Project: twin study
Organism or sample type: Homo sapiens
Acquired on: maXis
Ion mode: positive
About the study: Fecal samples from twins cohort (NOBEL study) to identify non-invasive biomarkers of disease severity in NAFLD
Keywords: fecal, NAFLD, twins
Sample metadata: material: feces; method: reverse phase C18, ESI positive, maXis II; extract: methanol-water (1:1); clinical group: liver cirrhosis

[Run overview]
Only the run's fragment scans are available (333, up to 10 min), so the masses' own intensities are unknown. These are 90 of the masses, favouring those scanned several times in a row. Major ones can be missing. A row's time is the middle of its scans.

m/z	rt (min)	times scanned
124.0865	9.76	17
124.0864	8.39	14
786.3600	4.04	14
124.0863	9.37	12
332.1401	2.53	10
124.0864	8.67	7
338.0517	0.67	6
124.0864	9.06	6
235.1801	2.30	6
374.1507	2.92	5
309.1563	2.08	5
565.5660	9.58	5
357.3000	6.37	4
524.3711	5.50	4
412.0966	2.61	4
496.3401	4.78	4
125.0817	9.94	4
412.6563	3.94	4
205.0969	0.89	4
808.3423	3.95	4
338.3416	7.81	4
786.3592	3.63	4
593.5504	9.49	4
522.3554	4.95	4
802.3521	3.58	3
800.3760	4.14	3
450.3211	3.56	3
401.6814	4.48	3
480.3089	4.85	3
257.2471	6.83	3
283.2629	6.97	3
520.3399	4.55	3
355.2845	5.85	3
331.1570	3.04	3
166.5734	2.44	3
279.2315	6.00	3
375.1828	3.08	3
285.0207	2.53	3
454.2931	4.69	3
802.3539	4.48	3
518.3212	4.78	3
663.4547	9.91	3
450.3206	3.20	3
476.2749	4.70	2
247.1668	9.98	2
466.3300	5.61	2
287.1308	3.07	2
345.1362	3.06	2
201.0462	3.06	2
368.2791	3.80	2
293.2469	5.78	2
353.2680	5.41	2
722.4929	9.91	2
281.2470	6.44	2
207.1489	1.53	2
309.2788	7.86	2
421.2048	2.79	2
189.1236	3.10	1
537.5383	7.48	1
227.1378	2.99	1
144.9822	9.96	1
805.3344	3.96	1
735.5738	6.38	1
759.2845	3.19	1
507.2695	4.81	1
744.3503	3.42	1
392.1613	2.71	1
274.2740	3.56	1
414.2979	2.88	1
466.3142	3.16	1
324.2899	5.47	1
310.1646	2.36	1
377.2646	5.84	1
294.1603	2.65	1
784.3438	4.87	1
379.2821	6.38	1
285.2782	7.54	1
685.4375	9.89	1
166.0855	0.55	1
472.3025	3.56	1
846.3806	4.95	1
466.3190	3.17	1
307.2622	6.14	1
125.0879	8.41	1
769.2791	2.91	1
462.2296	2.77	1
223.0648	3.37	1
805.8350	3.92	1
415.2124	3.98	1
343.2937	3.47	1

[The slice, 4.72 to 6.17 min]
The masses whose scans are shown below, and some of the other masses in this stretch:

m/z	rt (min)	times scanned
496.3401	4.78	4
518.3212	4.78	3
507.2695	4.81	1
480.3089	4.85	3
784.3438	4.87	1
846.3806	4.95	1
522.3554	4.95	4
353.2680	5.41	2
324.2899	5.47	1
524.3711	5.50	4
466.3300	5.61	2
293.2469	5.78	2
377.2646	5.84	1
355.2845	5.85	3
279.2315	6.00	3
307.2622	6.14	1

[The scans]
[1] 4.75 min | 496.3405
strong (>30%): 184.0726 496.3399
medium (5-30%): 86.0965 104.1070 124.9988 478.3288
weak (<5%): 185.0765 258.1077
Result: Level 3: LPC 16:0 | C24H50NO7P | [M+H]+.
Fragment ions: 496.3399: C24H51NO7P+ (precursor); 478.3288: C24H49NO6P+; 258.1077: C8H21NO6P+; 184.0726: C5H15NO4P+; 124.9988: C2H6O4P+; 104.1070: C5H14NO+; 86.0965: C5H12N+

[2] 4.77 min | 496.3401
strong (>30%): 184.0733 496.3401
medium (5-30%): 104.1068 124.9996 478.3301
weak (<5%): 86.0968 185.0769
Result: Level 3: LPC 16:0 | C24H50NO7P | [M+H]+.
Fragment ions: 496.3401: C24H51NO7P+ (precursor); 478.3301: C24H49NO6P+; 184.0733: C5H15NO4P+; 124.9996: C2H6O4P+; 104.1068: C5H14NO+; 86.0968: C5H12N+

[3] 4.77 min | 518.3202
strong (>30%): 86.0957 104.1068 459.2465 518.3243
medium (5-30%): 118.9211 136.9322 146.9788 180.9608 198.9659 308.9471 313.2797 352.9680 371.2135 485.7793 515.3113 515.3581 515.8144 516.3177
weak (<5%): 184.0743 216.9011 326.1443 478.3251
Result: Elutes with scan 1, and together they fit one molecule, C24H50NO7P, as [M+H]+ there and [M+Na]+ here. A weak lead: LPC 16:0, C24H50NO7P, [M+Na]+. (p = 0.58).
Fragment ions: 459.2465: C21H41NaO7P+; 104.1068: C5H14NO+; 86.0957: C5H12N+

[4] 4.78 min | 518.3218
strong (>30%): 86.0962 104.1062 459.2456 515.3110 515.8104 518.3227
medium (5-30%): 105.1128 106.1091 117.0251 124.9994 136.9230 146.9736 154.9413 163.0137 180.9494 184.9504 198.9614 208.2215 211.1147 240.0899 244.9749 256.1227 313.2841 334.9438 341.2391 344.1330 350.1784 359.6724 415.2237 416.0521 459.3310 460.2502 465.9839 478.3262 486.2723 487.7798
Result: Elutes with scan 1, and the two masses fit one molecule, C24H50NO7P, as [M+H]+ there and [M+Na]+ here. [M+Na]+ of LPC 16:0, C24H50NO7P. (p = 0.92).
Fragment ions: 518.3227: C24H50NNaO7P+ (precursor); 459.2456: C21H41NaO7P+; 180.9494: CH3NaO7P+; 104.1062: C5H14NO+; 86.0962: C5H12N+

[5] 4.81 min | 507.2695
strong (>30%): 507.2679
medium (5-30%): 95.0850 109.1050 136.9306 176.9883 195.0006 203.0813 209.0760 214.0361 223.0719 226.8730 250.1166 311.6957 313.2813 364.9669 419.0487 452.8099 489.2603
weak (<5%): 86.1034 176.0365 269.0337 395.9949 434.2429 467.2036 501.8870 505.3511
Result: Ion formula C22H45NaO9P+; adduct and structure open. This ion alone may not settle the call.

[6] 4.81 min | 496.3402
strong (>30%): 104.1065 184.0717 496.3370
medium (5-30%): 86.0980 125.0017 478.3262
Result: LPC 16:0, C24H50NO7P, [M+H]+; lysophosphatidylcholine by its class-specific fragments.
Fragment ions: 496.3370: C24H51NO7P+ (precursor); 478.3262: C24H49NO6P+; 184.0717: C5H15NO4P+; 104.1065: C5H14NO+

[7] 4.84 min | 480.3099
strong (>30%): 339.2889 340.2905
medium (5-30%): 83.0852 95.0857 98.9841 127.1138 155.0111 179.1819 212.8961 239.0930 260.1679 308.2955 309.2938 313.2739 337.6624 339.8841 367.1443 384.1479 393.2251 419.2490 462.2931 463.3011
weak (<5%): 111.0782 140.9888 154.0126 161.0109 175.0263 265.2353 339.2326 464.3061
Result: Level 3: LPE 18:1 | C23H46NO7P | [M+H]+.
Fragment ions: 339.2889: C21H39O3+; 313.2739: C19H37O3+; 308.2955: C20H38NO+; 154.0126: C6H4NO4+; 98.9841: H4O4P+; 95.0857: C7H11+; 83.0852: C6H11+

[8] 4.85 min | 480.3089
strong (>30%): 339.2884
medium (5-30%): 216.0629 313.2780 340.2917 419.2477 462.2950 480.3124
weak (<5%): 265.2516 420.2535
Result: Lipid: LPE 18:1 (C23H46NO7P, [M+H]+).
Fragment ions: 480.3124: C23H47NO7P+ (precursor); 462.2950: C23H45NO6P+; 339.2884: C21H39O3+; 265.2516: C18H33O+; 216.0629: C5H15NO6P+

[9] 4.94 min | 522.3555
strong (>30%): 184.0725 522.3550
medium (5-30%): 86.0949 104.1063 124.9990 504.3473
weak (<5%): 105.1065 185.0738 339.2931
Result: [M+H]+ of LPC 18:1, C26H52NO7P (rule-based lipid annotation). The chain is known only by its carbons and double bonds.
Fragment ions: 522.3550: C26H53NO7P+ (precursor); 184.0725: C5H15NO4P+; 124.9990: C2H6O4P+; 104.1063: C5H14NO+

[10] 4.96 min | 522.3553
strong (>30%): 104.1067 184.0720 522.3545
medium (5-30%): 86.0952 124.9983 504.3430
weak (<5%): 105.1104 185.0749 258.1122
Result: [M+H]+ of LPC 18:1, C26H52NO7P (rule-based lipid annotation).
Fragment ions: 522.3545: C26H53NO7P+ (precursor); 504.3430: C26H51NO6P+; 184.0720: C5H15NO4P+; 104.1067: C5H14NO+; 86.0952: C5H12N+

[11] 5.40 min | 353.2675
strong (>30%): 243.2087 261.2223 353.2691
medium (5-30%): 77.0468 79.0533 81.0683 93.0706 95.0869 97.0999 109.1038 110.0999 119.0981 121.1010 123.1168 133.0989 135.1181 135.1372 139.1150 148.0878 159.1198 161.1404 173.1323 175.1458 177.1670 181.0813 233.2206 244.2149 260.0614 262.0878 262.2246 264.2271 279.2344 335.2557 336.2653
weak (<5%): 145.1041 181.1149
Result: Ion formula C21H37O4+; adduct and structure open. A better scan would help confirm this.

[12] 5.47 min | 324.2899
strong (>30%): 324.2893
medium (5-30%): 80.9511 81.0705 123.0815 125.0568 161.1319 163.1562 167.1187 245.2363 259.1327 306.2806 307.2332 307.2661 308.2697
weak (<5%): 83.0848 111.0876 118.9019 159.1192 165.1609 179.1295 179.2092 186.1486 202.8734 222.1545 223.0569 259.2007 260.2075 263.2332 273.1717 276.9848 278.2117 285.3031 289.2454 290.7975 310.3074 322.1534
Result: Ion formula C20H38NO2+; adduct and structure open.

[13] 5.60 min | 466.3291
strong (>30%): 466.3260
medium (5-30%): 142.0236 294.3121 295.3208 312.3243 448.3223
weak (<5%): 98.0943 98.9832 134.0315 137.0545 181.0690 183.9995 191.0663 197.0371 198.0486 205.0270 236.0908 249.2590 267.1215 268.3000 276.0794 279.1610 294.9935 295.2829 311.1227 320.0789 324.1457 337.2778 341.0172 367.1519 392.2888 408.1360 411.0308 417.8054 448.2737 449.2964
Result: Ion formula C23H49NO6P+; adduct and structure open.

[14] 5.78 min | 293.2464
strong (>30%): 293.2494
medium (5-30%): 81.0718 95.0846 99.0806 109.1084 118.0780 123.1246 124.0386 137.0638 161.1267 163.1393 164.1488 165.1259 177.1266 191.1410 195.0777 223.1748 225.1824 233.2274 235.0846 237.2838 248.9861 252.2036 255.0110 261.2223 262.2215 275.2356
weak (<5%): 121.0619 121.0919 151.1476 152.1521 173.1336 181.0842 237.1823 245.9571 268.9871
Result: Losses from the precursor: H2O to 275.2356, C4H8 to 237.1823, C5H8 to 225.1824. Small ions: 151.1476 C11H19+, 99.0806 C6H11O+, 95.0846 C7H11+.

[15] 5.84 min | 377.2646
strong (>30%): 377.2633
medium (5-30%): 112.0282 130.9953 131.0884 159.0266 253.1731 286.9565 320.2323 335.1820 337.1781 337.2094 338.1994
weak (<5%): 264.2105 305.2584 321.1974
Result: Best ion formula, uncertain: C21H38NaO4+. A better scan would help confirm this.

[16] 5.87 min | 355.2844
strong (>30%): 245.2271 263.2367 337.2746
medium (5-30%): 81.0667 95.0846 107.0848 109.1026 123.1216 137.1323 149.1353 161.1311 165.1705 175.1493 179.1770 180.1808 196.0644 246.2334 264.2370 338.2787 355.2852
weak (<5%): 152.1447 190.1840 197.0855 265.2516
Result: Probably MG 18:2, C21H38O4, as [M+H]+. (p = 0.89).
Fragment ions: 355.2852: C21H39O4+ (precursor); 337.2746: C21H37O3+; 265.2516: C18H33O+; 263.2367: C18H31O+; 246.2334: C18H30+•; 245.2271: C18H29+; 161.1311: C12H17+; 137.1323: C10H17+; 107.0848: C8H11+; 95.0846: C7H11+

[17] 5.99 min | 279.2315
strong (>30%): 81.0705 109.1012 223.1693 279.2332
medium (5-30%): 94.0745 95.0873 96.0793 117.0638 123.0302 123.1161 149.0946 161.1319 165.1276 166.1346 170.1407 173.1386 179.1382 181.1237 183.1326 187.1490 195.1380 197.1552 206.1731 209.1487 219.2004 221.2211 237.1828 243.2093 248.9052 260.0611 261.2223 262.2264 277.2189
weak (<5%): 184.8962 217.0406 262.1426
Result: Ranked ion formulas (unconfirmed): C18H31O2+ 0.93. If C18H31O2+: fragment formulas: 243.2093 C18H27+, 237.1828 C15H25O2+, 223.1693 C14H23O2+, 195.1380 C12H19O2+, 165.1276 C11H17O+, 161.1319 C12H17+, 149.0946 C10H13O+, 123.1161 C9H15+, 109.1012 C8H13+, 81.0705 C6H9+. Losses from the precursor: 2 H2O to 243.2093, C3H6 to 237.1828, C4H8 to 223.1693.

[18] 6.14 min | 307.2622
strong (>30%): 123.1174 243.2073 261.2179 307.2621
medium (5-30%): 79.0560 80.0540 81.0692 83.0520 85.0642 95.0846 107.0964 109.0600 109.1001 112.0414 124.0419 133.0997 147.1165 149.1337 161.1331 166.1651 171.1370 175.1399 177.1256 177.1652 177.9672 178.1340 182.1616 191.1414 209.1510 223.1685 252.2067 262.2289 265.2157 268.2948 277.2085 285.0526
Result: Ion formula C20H35O2+; adduct and structure open.

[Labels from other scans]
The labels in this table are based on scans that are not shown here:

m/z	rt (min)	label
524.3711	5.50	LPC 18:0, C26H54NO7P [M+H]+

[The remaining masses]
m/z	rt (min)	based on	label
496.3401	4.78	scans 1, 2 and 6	LPC 16:0, C24H50NO7P [M+H]+
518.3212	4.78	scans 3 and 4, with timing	probably [M+Na]+ of the molecule that gives 496.3401 (LPC 16:0)
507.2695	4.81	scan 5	probably C22H45NaO9P+
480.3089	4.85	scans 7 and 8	LPE 18:1, C23H46NO7P [M+H]+
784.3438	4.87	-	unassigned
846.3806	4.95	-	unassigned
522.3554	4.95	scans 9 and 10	LPC 18:1, C26H52NO7P [M+H]+
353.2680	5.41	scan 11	probably C21H37O4+
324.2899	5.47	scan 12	probably C20H38NO2+
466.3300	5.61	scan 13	probably C23H49NO6P+
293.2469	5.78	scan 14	unassigned
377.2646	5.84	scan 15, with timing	probably [M+Na]+ of the molecule that gives 355.2845 (likely MG 18:2)
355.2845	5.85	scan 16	likely MG 18:2, C21H38O4 [M+H]+
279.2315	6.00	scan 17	unassigned
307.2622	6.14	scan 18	probably C20H35O2+

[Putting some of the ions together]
- At 4.78 min, 2 masses probably come from one molecule, LPC 16:0 (C24H50NO7P): 496.3401 [M+H]+ and 518.3212 [M+Na]+.
- At 5.85 min, 2 masses probably come from one molecule, likely MG 18:2 (C21H38O4): 355.2845 [M+H]+ and 377.2646 [M+Na]+.